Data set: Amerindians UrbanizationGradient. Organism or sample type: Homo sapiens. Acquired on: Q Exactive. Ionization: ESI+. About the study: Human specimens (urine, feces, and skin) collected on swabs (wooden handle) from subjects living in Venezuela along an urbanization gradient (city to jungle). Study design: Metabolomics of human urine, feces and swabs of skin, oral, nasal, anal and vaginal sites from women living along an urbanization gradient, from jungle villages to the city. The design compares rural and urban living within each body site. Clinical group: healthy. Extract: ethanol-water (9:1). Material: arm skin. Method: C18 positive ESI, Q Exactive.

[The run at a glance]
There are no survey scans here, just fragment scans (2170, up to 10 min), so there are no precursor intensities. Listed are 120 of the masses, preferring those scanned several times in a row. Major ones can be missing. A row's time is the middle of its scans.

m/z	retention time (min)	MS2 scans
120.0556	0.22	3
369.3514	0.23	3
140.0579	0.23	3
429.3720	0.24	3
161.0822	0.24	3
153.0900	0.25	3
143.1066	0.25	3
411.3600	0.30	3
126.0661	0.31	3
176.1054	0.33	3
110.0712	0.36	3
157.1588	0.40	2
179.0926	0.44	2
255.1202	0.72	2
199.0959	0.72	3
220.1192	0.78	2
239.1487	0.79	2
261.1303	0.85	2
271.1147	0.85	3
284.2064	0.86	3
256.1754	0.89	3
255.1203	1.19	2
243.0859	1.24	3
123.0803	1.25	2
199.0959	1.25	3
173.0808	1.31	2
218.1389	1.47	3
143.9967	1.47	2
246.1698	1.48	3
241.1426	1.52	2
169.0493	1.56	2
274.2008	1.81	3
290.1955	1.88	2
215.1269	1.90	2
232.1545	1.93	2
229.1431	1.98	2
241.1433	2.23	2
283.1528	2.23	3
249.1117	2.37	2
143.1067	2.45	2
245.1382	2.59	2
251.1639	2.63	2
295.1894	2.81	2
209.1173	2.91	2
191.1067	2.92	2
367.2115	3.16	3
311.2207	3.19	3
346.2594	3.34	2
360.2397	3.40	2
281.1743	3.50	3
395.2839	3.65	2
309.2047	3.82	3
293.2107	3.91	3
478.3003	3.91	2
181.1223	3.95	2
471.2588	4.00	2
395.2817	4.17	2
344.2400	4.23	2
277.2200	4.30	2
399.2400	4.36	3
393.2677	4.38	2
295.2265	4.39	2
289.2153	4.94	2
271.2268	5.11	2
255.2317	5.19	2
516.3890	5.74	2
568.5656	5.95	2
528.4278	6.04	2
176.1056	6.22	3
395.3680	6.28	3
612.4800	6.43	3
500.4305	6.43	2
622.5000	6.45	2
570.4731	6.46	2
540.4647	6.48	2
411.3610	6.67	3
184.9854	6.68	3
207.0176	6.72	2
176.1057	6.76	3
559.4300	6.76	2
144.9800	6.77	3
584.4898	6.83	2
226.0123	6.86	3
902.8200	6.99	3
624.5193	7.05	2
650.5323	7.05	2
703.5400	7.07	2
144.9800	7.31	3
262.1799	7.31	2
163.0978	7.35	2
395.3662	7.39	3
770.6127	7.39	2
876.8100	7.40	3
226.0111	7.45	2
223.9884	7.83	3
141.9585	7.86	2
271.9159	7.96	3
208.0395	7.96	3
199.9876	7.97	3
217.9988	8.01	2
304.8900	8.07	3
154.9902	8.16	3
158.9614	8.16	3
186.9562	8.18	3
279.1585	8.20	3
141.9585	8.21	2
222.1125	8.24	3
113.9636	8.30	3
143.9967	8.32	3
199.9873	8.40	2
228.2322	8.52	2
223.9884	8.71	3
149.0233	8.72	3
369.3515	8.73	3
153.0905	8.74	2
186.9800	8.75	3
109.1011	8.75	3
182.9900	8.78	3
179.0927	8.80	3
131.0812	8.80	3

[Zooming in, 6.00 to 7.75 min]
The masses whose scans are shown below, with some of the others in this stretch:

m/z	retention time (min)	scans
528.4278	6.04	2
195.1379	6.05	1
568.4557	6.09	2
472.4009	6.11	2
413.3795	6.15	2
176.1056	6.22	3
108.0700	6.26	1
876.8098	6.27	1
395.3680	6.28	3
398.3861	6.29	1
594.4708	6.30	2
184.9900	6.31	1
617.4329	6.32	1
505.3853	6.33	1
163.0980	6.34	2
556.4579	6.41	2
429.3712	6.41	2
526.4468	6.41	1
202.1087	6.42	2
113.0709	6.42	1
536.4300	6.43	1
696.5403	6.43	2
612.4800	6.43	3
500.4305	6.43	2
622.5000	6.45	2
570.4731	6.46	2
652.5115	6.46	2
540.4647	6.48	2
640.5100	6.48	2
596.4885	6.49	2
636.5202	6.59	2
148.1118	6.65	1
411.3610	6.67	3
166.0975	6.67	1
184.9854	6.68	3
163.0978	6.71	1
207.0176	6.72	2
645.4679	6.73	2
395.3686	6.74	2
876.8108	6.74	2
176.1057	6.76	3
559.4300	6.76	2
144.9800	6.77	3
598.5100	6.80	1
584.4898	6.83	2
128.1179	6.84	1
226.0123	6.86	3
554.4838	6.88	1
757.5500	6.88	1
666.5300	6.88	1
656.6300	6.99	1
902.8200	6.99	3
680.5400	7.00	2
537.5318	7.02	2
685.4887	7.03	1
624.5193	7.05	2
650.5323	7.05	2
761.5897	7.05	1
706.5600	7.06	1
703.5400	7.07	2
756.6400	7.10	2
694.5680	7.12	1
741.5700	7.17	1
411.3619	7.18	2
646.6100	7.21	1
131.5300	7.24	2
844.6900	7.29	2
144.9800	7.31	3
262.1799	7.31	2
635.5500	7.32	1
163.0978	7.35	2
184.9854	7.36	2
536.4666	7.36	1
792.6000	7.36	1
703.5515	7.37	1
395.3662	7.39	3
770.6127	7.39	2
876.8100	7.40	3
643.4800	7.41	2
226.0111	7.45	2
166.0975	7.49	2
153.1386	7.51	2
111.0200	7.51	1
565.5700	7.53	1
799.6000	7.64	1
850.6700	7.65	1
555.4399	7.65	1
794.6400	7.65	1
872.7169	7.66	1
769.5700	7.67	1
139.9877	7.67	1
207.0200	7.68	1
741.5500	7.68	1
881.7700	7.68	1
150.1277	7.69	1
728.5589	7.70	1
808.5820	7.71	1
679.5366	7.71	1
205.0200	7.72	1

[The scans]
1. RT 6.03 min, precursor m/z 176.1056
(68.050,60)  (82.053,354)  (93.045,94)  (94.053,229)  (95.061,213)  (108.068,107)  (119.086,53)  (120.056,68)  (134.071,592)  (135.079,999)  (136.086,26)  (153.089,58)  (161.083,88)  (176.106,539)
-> Fragments with one fitting formula: 119.086 C9H11+, 68.050 C4H6N+.

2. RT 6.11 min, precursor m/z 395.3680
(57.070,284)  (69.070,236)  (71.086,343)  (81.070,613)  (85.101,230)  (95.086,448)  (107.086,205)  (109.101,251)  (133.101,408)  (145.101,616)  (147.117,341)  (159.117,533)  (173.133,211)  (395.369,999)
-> Ion C29H47+, likely [M+H-2H2O]+ of C29H50O2; structure open. Class: Steroids and steroid derivatives.

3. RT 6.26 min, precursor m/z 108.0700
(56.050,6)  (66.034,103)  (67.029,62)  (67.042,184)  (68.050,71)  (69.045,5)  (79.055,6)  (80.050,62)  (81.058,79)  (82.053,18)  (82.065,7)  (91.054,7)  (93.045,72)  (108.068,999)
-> Fragments with one fitting formula: 93.045 C5H5N2+, 80.050 C5H6N+, 68.050 C4H6N+, 67.029 C3H3N2+, 66.034 C4H4N+.

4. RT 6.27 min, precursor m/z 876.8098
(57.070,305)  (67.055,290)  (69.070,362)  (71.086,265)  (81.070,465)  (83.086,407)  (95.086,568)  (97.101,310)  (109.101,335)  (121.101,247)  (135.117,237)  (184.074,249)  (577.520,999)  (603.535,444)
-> Fragments with one fitting formula: 109.101 C8H13+, 95.086 C7H11+, 83.086 C6H11+, 81.070 C6H9+, 69.070 C5H9+.

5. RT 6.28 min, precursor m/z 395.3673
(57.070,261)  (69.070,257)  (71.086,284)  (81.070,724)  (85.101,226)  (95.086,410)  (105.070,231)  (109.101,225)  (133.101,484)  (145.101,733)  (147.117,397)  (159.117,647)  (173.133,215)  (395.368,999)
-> Ion C29H47+, likely [M+H-2H2O]+ of C29H50O2; structure open. Class: Steroids and steroid derivatives.

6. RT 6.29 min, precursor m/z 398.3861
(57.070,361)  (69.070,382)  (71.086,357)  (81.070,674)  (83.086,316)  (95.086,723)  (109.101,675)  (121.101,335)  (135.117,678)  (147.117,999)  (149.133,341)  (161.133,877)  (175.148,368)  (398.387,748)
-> Fragments with one fitting formula: 161.133 C12H17+, 147.117 C11H15+, 135.117 C10H15+, 109.101 C8H13+, 95.086 C7H11+.

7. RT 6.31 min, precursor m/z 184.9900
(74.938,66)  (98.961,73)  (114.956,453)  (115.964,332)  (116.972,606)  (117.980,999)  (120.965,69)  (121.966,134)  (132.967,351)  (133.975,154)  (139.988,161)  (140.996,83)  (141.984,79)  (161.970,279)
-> Likely inorganic or metal-containing ion.

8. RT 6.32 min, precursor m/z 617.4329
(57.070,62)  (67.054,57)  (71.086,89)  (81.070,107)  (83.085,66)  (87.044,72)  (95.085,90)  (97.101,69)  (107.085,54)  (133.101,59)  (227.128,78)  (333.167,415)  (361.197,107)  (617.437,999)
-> Fragments with one fitting formula: 97.101 C7H13+, 95.085 C7H11+, 87.044 C4H7O2+, 81.070 C6H9+, 71.086 C5H11+.

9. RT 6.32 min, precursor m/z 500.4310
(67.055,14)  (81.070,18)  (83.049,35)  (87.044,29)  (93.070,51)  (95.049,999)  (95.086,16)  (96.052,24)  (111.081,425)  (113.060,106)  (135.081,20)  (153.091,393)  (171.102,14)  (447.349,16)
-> Fragments with one fitting formula: 93.070 C7H9+. Formula candidates: C29H58NO5+ 0.86.

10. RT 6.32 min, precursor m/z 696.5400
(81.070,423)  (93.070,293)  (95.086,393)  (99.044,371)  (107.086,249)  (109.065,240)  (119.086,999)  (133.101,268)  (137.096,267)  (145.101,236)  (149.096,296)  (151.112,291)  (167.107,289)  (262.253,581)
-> Best ion formula, uncertain: C40H74NO8+. This scan alone may not settle the call.

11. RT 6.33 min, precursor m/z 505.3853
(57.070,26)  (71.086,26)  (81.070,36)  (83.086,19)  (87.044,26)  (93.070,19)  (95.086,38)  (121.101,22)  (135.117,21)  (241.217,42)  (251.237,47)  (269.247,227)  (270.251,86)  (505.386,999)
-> Fragments with one fitting formula: 95.086 C7H11+, 87.044 C4H7O2+, 81.070 C6H9+, 71.086 C5H11+, 57.070 C4H9+.

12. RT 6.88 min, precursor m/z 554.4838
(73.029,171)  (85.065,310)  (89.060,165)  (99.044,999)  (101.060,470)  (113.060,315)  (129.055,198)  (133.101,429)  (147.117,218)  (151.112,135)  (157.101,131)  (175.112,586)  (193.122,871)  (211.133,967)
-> Fragments with one fitting formula: 157.101 C12H13+, 147.117 C11H15+, 89.060 C4H9O2+, 85.065 C5H9O+, 73.029 C3H5O2+.

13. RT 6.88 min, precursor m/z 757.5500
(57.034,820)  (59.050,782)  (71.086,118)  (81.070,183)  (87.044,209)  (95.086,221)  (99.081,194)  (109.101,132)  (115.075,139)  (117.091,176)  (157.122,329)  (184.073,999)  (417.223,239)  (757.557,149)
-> Fragments with one fitting formula: 95.086 C7H11+, 87.044 C4H7O2+, 81.070 C6H9+, 59.050 C3H7O+, 57.034 C3H5O+. Formula candidates: C41H78N2O8P+ 0.17.

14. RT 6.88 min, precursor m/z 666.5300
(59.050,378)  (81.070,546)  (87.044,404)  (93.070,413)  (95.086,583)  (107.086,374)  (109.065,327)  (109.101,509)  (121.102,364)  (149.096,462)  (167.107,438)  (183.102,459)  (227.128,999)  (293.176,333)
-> Ion C39H72NO7+, likely [M+NH4]+ of C39H68O7; structure open.
Candidates for C39H68O7 [M+NH4]+, with the chance of each: Uvaricin, CCCCCCCCCCC(OC(C)=O)C1CCC(C2CCC(C(O)CCCCCCCCCCCCC3=CC(C)OC3=O)O2)O1: 0.26; CCCCCCCCCCCCC=CCCC(O)C1CCC(C2CCC(CCCCCCC(O)CC3=CC(C)OC3=O)O2)OCO1: 0.05; CCCCCCCCCCCCC=CCCC(O)C1CCC(C(O)CCCCCC(=O)CCCCC2CC(CC(C)=O)C(=O)O2)O1 (in silico): 0.03; none of these: 0.66

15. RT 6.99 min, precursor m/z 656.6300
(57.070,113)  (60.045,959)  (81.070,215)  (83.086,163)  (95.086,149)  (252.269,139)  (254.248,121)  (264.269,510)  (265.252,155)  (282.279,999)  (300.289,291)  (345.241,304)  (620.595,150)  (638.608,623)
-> Lipid: Cer 18:1;O2/26:2 (C44H83NO3, [M+H-H2O]+).

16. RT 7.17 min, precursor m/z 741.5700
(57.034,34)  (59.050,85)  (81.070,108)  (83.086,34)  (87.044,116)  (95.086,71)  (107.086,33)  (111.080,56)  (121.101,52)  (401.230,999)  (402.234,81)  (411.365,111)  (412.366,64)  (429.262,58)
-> Fragments with one fitting formula: 95.086 C7H11+, 87.044 C4H7O2+, 81.070 C6H9+, 59.050 C3H7O+. Formula candidates: C46H77O7+ 0.17.

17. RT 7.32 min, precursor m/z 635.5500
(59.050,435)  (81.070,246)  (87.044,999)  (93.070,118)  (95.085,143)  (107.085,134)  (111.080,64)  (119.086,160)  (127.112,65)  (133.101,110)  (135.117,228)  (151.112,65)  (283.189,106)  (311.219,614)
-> Fragments with one fitting formula: 135.117 C10H15+, 119.086 C9H11+, 87.044 C4H7O2+, 81.070 C6H9+, 59.050 C3H7O+.

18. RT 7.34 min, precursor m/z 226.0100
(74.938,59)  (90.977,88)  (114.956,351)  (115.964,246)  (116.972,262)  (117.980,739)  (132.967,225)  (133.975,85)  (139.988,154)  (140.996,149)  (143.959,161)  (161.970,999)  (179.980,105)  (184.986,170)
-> Likely inorganic or metal-containing ion.

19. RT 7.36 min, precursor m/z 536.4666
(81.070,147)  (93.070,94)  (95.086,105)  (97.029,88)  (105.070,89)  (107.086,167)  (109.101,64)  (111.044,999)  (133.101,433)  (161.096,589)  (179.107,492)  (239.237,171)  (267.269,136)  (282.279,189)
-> Best ion formula, uncertain: C33H62NO4+.

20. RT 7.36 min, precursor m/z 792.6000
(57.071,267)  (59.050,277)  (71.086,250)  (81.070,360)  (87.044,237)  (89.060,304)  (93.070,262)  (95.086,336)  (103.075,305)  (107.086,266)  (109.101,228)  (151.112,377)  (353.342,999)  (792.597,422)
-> Tentatively the lipid HexCer 38:2;O3 (C44H83NO9, [M+Na]+). This ion alone may not settle the call.

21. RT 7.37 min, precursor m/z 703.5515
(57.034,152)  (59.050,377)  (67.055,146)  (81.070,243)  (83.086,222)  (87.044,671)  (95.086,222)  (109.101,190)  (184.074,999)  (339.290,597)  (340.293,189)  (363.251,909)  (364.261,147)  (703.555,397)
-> Fragments with one fitting formula: 95.086 C7H11+, 87.044 C4H7O2+, 83.086 C6H11+, 81.070 C6H9+, 59.050 C3H7O+.

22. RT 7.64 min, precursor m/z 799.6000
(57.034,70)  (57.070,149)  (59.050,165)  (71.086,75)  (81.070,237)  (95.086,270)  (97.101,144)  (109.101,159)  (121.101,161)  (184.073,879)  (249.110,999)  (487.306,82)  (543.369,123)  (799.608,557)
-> Fragments with one fitting formula: 109.101 C8H13+, 95.086 C7H11+, 81.070 C6H9+, 59.050 C3H7O+, 57.070 C4H9+.

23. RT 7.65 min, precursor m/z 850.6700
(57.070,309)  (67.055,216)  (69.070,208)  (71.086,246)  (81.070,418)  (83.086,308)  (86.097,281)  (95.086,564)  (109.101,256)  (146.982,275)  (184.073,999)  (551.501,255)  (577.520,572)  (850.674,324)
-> Best ion formula, uncertain: C48H94NNaO7P+. Class: Glycerophospholipids. This scan alone may not settle the call.

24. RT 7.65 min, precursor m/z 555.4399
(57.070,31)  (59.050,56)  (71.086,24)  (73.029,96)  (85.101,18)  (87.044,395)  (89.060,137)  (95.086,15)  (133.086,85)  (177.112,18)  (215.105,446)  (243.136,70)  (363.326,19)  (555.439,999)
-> Fragments with one fitting formula: 89.060 C4H9O2+, 87.044 C4H7O2+, 73.029 C3H5O2+, 59.050 C3H7O+, 57.070 C4H9+.

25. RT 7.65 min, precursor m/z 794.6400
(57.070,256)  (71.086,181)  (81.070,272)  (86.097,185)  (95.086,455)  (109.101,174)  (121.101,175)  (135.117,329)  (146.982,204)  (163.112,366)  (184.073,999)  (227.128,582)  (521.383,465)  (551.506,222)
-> Fragments with one fitting formula: 135.117 C10H15+, 95.086 C7H11+, 86.097 C5H12N+, 81.070 C6H9+, 57.070 C4H9+.

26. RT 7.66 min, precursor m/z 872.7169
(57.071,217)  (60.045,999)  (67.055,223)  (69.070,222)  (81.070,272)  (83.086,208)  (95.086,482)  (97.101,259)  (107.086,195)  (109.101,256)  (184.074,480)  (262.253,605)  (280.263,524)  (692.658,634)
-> Fragments with one fitting formula: 109.101 C8H13+, 97.101 C7H13+, 95.086 C7H11+, 81.070 C6H9+, 60.045 C2H6NO+.

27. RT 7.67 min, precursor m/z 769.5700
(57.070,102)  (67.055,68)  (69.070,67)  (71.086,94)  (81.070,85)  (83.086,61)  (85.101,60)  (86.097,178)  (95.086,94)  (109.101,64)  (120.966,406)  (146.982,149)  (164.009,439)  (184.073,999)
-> Fragments with one fitting formula: 95.086 C7H11+, 86.097 C5H12N+, 81.070 C6H9+, 71.086 C5H11+, 57.070 C4H9+.

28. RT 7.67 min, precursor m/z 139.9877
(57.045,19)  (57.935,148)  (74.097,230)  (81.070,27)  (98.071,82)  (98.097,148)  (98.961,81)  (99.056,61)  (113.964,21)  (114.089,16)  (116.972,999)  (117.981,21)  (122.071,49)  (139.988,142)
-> Reads as nickel adduct ion (NiC4H6N2+).

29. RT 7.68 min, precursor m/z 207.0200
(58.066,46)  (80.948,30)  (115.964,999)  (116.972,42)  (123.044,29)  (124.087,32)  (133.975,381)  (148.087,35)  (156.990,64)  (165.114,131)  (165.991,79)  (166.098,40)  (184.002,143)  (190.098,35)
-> Likely inorganic or metal-containing ion. This scan alone may not settle the call.

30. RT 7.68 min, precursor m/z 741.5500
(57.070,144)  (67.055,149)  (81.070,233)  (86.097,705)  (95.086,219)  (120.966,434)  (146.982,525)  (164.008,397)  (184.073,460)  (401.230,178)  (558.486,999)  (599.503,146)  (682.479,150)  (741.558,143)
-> Neutral losses: C3H9N to 682.479. Ion C39H79N2NaO7P+, likely [M+Na]+ of C39H79N2O7P; structure open. This scan alone may not settle the call.

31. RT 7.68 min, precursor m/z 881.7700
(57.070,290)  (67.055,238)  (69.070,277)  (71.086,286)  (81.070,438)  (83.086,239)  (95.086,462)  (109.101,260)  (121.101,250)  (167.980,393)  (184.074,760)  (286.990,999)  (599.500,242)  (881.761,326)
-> Fragments with one fitting formula: 95.086 C7H11+, 81.070 C6H9+, 71.086 C5H11+, 69.070 C5H9+, 57.070 C4H9+.

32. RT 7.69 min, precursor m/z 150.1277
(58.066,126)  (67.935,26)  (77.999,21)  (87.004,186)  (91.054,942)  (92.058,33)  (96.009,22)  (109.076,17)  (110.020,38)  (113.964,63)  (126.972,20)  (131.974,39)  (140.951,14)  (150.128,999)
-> Neutral losses: C3H9N to 91.054. [M]+ of C10H16N; best candidate, uncertain: Benzyltrimethylammonium, C[N+](C)(C)Cc1ccccc1. Class: Benzene and substituted derivatives.
Candidates for C10H16N [M]+, with the chance of each: Benzyltrimethylammonium, C[N+](C)(C)Cc1ccccc1: 0.70; none of these: 0.30

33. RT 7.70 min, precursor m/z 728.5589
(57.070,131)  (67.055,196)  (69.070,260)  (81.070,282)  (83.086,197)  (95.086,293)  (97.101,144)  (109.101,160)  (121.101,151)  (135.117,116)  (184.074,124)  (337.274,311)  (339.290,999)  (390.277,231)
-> Ion C41H79NO7P+, likely [M+H]+ of C41H78NO7P; structure open. Class: Glycerophospholipids.

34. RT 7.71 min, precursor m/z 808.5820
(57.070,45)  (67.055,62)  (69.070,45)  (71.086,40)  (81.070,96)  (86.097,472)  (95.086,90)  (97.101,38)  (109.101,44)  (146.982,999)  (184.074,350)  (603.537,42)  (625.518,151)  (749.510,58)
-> Best ion formula, uncertain: C44H84NNaO8P+. Class: Glycerophospholipids.

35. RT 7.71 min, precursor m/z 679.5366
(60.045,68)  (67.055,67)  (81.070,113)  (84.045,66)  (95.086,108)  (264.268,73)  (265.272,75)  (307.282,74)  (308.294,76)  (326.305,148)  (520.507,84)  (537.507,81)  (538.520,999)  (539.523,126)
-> Neutral losses: C2H8NO4P to 538.520. Ion C36H76N2O7P+, likely [M+H]+ of C36H75N2O7P; structure open. Class: Glycerophospholipids.

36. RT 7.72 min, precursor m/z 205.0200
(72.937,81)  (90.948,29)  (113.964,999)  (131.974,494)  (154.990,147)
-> Likely inorganic or metal-containing ion.

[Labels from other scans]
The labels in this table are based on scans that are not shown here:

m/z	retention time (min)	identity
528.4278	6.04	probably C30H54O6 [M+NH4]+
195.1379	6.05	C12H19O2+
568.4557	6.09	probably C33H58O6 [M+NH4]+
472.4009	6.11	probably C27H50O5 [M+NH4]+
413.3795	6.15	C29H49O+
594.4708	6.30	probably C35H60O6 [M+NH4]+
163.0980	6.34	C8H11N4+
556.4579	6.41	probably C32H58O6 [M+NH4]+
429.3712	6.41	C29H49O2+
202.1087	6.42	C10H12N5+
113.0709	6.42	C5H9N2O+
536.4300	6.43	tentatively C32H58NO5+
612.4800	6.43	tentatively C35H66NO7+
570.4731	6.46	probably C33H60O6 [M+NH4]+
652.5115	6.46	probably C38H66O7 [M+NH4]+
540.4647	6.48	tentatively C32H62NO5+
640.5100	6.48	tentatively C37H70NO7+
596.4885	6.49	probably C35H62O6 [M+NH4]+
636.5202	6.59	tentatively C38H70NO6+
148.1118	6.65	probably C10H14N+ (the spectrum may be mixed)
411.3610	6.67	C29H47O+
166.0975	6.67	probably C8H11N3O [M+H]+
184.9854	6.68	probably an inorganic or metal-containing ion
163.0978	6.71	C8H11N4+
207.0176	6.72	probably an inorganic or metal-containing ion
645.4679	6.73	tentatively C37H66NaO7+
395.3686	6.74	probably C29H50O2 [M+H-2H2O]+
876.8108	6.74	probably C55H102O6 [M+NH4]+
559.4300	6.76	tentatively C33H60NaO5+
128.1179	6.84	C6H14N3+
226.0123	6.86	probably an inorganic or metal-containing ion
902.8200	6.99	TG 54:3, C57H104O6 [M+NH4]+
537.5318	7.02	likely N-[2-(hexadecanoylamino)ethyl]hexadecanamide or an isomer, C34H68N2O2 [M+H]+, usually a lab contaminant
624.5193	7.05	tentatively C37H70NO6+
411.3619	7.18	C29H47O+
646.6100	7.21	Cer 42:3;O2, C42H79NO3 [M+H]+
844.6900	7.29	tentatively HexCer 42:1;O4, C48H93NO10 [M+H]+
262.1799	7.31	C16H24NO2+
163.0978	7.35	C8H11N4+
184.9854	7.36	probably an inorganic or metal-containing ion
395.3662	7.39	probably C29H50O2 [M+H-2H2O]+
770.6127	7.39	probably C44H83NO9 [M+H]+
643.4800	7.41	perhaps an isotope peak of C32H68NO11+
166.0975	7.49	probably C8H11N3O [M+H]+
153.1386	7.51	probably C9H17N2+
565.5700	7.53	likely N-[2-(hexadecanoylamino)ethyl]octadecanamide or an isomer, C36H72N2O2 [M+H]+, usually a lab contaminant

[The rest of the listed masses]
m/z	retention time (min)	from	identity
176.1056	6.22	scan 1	not assigned
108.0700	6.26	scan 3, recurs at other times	not assigned (perhaps background, or a peak's tail)
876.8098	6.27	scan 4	not assigned
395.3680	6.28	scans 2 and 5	probably C29H50O2 [M+H-2H2O]+
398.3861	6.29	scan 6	not assigned
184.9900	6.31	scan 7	probably an inorganic or metal-containing ion
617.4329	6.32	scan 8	not assigned
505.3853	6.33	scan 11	not assigned
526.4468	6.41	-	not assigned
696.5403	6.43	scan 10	tentatively C40H74NO8+
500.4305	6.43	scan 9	not assigned
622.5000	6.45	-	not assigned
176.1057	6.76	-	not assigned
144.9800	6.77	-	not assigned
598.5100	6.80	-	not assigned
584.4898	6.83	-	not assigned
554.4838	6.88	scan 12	not assigned
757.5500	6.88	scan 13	not assigned
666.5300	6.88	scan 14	probably C39H68O7 [M+NH4]+
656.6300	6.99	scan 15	Cer 18:1;O2/26:2, C44H83NO3 [M+H-H2O]+
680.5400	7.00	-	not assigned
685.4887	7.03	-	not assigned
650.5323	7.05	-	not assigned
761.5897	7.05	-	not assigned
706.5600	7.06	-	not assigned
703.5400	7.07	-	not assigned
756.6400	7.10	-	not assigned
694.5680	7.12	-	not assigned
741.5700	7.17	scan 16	not assigned
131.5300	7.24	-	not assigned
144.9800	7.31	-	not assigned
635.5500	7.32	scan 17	not assigned
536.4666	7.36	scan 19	tentatively C33H62NO4+
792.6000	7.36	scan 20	tentatively HexCer 38:2;O3, C44H83NO9 [M+Na]+
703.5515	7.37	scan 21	not assigned
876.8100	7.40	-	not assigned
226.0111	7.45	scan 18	probably an inorganic or metal-containing ion
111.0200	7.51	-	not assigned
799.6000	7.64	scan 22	not assigned
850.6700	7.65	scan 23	tentatively C48H94NNaO7P+
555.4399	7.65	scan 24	not assigned
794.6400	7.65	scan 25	not assigned
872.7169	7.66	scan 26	not assigned
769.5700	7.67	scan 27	not assigned
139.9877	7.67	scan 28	probably a nickel adduct ion
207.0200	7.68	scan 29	probably an inorganic or metal-containing ion
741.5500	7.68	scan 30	probably C39H79N2O7P [M+Na]+
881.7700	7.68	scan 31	not assigned
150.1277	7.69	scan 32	tentatively Benzyltrimethylammonium, C10H16N [M]+, usually a lab contaminant
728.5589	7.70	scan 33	probably C41H78NO7P [M+H]+
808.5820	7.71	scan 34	tentatively C44H84NNaO8P+
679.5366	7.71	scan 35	probably C36H75N2O7P [M+H]+
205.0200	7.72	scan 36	probably an inorganic or metal-containing ion